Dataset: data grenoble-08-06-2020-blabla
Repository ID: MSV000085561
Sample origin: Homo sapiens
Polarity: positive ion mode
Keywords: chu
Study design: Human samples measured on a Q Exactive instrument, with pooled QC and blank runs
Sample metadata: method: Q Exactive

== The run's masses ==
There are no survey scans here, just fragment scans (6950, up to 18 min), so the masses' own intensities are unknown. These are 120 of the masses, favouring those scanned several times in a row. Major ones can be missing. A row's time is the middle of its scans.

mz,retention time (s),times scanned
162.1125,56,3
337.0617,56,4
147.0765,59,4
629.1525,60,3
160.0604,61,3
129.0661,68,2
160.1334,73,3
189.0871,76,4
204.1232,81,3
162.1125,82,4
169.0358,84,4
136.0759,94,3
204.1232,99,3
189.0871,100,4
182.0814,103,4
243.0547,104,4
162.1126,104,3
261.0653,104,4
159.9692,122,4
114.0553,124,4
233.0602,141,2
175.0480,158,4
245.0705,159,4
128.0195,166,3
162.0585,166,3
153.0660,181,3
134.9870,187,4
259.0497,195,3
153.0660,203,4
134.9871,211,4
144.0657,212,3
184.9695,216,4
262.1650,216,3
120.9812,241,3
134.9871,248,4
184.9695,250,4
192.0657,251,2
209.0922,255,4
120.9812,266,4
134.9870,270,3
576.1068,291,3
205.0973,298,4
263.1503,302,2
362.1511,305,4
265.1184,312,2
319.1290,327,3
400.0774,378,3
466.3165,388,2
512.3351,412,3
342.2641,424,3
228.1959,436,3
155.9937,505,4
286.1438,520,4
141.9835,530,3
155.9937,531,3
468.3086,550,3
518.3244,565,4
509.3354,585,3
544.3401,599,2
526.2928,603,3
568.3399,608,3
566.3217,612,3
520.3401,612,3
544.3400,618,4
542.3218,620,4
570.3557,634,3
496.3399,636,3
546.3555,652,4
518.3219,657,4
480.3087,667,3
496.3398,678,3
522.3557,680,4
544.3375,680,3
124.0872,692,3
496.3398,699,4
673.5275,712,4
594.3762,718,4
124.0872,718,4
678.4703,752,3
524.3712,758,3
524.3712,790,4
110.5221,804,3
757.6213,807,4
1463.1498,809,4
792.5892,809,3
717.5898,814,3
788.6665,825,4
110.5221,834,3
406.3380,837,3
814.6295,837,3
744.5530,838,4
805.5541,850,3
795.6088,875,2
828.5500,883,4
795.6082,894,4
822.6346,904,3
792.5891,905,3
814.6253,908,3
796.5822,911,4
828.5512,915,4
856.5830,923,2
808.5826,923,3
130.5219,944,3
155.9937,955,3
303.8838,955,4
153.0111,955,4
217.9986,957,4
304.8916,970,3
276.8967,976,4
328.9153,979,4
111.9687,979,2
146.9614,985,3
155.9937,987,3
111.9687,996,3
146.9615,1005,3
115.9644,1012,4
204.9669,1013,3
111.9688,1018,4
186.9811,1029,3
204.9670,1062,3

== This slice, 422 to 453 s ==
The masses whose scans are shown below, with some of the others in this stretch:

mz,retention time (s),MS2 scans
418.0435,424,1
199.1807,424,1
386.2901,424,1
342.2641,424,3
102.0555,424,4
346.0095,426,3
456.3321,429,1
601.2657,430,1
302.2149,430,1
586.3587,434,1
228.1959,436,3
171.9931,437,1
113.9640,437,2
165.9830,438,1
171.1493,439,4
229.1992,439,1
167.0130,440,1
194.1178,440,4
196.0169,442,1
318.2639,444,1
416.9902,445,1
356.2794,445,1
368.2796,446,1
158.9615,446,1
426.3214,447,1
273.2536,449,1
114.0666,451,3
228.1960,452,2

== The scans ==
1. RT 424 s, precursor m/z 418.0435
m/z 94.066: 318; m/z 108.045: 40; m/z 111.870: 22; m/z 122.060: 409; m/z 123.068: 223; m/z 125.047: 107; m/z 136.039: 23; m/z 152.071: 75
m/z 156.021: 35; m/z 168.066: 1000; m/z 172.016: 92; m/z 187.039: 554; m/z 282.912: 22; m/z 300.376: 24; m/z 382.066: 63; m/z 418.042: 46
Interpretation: C16H15ClF2N3O4S+; most likely C16H14ClF2N3O4S as [M+H]+. No structure assigned.
Possible structures for C16H14ClF2N3O4S [M+H]+ (probability): COc1ccnc(C(Cl)S(=O)c2nc3ccc(OC(F)F)cc3[nH]2)c1OC, p=48%; COc1ccnc(C(Cl)S(=O)c2nc3ccccc3n2OC(F)F)c1OC, p=12%; COc1ccnc(CS(=O)c2nc3ccc(OC(F)(F)Cl)cc3[nH]2)c1OC, p=3%; not listed, p=37%
Fragment ions: 418.042 C16H15ClF2N3O4S+ precursor; 152.071 C8H10NO2+; 125.047 C6H7NO2+•; 122.060 C7H8NO+

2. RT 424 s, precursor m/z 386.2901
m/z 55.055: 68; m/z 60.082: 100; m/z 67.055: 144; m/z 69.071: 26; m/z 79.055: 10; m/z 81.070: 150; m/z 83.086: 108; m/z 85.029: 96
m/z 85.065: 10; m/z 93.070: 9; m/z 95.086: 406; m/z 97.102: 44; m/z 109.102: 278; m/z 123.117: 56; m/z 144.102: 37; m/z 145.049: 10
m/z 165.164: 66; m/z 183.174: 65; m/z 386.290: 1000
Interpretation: Composition C21H40NO5+; not identified further. Class: Fatty Acyls.
Fragment ions: 386.290 C21H40NO5+ precursor; 183.174 C12H23O+; 165.164 C12H21+; 144.102 C7H14NO2+; 123.117 C9H15+; 109.102 C8H13+; 97.102 C7H13+; 95.086 C7H11+; 85.029 C4H5O2+; 83.086 C6H11+; 81.070 C6H9+; 69.071 C5H9+; 67.055 C5H7+; 60.082 C3H10N+; 55.055 C4H7+

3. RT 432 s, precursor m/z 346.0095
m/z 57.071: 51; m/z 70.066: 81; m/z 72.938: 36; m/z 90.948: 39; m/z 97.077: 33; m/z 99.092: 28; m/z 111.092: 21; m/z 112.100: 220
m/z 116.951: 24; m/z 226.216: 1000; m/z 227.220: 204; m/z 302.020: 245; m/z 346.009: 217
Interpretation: Probably not a sample metabolite as such: iron adduct ion, FeC10H14N2O8+. A better scan would help confirm this.

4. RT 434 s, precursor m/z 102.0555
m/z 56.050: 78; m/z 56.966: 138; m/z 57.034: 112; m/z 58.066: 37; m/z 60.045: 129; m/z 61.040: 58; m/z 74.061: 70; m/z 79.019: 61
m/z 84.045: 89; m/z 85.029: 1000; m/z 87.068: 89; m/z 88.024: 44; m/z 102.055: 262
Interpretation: C4H8NO2+; most likely C4H7NO2 as [M+H]+. No structure assigned.
Possible structures for C4H7NO2 [M+H]+ (probability): Acetoacetamide, CC(=O)CC(N)=O, p=27%; not listed, p=73%
Fragment ions: 102.055 C4H8NO2+ precursor; 85.029 C4H5O2+ (NH3 lost); 84.045 C4H6NO+ (H2O lost); 74.061 C3H8NO+ (CO lost); 60.045 C2H6NO+ (C2H2O lost); 57.034 C3H5O+ (CH3NO lost); 56.050 C3H6N+ (CH2O2 lost)

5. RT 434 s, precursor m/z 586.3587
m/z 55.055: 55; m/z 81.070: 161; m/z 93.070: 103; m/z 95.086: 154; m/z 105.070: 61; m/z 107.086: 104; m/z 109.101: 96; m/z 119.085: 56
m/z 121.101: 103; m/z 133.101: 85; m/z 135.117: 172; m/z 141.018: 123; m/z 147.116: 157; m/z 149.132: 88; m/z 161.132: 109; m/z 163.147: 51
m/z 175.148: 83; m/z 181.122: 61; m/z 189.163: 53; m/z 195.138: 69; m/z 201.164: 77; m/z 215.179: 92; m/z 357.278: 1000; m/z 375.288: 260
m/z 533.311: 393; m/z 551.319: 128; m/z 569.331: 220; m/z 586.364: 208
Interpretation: Composition C30H52NO10+; not identified further.

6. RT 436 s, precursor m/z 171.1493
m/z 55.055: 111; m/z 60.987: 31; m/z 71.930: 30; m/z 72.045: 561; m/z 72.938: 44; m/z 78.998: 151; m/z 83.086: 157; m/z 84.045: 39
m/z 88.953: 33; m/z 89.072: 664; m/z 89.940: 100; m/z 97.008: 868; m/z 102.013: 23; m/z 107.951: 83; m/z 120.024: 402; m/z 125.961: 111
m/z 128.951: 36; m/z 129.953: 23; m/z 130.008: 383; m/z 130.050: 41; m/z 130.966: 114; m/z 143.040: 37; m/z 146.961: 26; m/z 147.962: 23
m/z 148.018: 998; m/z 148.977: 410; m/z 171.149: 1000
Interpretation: C9H19N2O+; most likely C9H18N2O as [M+H]+. No structure assigned. Some main peaks are unassigned, so the spectrum may be mixed.

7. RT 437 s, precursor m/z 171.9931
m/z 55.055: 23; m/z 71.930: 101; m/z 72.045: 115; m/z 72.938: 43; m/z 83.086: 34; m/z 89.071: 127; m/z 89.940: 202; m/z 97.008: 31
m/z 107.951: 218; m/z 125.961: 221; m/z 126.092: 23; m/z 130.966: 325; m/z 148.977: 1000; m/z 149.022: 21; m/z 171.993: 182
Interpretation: Reads as inorganic or metal-containing ion.

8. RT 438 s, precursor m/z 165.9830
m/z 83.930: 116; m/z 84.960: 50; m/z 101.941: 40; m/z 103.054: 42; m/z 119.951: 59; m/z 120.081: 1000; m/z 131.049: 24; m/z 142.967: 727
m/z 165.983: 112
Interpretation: Probably not a sample metabolite as such: chromium adduct ion, CrC4H6N2O2+.

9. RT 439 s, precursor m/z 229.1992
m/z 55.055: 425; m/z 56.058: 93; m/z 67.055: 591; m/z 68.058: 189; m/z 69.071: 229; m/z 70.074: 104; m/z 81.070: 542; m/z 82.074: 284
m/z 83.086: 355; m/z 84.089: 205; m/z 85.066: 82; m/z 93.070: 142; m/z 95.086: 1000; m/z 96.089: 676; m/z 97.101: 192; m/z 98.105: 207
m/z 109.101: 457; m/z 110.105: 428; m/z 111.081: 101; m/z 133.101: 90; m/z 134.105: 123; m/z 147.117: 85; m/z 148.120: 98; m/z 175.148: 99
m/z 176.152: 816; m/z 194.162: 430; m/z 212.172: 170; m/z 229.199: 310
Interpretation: Composition C13H26NO2+; not identified further. The selected precursor is its M+1 isotope peak.

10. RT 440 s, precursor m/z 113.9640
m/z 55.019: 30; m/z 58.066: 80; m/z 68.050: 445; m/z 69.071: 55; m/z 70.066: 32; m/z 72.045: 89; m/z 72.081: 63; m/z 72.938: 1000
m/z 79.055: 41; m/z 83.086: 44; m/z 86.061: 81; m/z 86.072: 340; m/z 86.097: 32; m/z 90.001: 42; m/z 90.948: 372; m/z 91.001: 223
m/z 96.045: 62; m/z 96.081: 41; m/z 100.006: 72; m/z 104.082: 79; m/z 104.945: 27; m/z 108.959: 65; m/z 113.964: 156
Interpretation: Probably not a sample metabolite as such: iron adduct ion, FeC2H4NO+.

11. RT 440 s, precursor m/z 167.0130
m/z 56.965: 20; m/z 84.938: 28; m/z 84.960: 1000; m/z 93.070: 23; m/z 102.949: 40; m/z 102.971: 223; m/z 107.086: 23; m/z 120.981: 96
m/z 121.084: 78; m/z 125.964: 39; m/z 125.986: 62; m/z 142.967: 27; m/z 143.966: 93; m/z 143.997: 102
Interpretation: Reads as inorganic or metal-containing ion.

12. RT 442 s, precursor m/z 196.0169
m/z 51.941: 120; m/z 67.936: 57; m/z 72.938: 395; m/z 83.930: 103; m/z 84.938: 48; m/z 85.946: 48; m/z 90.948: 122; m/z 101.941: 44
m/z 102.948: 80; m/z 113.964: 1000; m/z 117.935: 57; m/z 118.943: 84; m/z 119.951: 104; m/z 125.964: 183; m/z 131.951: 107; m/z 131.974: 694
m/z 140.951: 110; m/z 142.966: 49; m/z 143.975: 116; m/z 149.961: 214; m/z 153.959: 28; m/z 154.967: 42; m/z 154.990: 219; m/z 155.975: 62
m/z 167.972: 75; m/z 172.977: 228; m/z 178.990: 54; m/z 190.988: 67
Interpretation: Reads as inorganic or metal-containing ion.

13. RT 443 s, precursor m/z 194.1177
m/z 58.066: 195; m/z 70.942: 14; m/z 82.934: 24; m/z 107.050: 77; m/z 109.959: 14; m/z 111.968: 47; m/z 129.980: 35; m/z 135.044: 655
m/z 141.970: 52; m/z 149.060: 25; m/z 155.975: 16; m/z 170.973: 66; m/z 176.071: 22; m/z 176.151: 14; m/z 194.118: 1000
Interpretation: Tentative composition C11H16NO2+. The call may need more than this one scan.
Possible structures for C11H15NO2 [M+H]+ (probability): Butyl 4-aminobenzoate, CCCCOC(=O)c1ccc(N)cc1, p=19%; not listed, p=81%
Fragment ions: 194.118 C11H16NO2+ precursor; 135.044 C8H7O2+ (C3H9N lost); 107.050 C7H7O+ (C4H9NO lost); 58.066 C3H8N+

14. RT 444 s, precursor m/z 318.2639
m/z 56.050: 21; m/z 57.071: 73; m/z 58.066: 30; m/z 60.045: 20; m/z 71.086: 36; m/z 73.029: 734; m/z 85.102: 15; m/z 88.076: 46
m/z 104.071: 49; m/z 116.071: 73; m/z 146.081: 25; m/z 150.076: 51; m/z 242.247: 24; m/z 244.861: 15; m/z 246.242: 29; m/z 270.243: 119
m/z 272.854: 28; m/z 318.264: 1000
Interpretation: Tentative composition C17H36NO4+.
Fragment ions: 318.264 C17H36NO4+ precursor; 116.071 C5H10NO2+; 104.071 C4H10NO2+; 88.076 C4H10NO+; 73.029 C3H5O2+; 71.086 C5H11+; 58.066 C3H8N+; 57.071 C4H9+

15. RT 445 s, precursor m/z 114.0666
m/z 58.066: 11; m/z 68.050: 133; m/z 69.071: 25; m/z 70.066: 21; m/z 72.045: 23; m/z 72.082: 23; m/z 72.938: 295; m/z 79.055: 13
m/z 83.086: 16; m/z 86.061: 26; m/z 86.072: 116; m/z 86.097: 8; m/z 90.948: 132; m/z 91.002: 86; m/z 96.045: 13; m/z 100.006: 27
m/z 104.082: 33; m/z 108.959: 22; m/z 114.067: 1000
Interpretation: Tentative composition C4H8N3O+. The call may need more than this one scan.

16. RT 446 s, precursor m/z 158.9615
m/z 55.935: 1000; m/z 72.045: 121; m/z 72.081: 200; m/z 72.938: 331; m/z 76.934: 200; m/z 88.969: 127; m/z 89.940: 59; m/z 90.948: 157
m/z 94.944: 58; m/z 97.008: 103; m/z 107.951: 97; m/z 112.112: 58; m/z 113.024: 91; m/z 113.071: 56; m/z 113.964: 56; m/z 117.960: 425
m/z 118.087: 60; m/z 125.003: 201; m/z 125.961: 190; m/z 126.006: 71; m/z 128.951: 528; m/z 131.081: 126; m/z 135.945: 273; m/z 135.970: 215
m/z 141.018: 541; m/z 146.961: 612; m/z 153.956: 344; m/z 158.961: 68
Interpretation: Reads as salt cluster ion.

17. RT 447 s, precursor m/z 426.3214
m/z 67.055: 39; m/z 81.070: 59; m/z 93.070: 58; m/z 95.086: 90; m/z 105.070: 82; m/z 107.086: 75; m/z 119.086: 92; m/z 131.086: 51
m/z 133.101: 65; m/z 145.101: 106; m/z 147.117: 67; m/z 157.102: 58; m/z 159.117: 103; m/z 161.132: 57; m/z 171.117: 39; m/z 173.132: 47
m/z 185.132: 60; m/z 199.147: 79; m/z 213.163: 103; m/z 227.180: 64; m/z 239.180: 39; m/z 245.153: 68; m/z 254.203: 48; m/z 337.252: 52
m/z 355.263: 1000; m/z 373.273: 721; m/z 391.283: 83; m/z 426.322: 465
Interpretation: [M+NH4]+ of C24H40O5; best candidate, uncertain: cholic acid, CC(CCC(=O)O)C1CCC2C3C(O)CC4CC(O)CCC4(C)C3CC(O)C12C.

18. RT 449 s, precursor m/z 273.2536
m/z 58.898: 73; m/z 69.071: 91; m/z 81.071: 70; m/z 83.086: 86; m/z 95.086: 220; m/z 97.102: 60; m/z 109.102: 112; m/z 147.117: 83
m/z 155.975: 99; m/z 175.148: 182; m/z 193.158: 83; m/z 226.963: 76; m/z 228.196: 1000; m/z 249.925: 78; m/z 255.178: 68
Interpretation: Tentative composition C15H33N2O2+. A better scan would help confirm this.

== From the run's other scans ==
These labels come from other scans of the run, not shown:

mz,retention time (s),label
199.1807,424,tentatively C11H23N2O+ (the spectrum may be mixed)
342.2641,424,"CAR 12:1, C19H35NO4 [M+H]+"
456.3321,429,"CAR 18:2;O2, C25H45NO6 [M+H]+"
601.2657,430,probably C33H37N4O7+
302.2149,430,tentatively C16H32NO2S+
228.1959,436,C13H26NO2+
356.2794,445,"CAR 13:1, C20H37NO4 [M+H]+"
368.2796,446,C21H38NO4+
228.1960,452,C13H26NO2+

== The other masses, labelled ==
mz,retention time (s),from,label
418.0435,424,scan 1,probably C16H14ClF2N3O4S [M+H]+
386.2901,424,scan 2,C21H40NO5+
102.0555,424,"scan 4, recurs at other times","probably C4H7NO2 [M+H]+ (perhaps background, or a peak's tail)"
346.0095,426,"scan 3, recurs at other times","probably an iron adduct ion (perhaps background, or a peak's tail)"
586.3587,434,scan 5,probably C30H52NO10+
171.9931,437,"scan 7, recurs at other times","probably an inorganic or metal-containing ion (perhaps background, or a peak's tail)"
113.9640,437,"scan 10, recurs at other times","probably an iron adduct ion (perhaps background, or a peak's tail)"
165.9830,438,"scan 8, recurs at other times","probably a chromium adduct ion (perhaps background, or a peak's tail)"
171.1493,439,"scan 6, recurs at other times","probably C9H18N2O [M+H]+ (the spectrum may be mixed) (perhaps background, or a peak's tail)"
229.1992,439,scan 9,perhaps an isotope peak of C13H26NO2+
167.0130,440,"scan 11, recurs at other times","probably an inorganic or metal-containing ion (perhaps background, or a peak's tail)"
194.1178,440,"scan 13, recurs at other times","tentatively C11H16NO2+ (perhaps background, or a peak's tail)"
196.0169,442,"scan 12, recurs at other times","probably an inorganic or metal-containing ion (perhaps background, or a peak's tail)"
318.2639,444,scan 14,tentatively C17H36NO4+
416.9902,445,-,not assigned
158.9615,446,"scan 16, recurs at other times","probably a salt cluster ion (perhaps background, or a peak's tail)"
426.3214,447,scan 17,"tentatively cholic acid, C24H40O5 [M+NH4]+"
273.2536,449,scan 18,tentatively C15H33N2O2+
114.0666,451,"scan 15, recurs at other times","tentatively C4H8N3O+ (perhaps background, or a peak's tail)"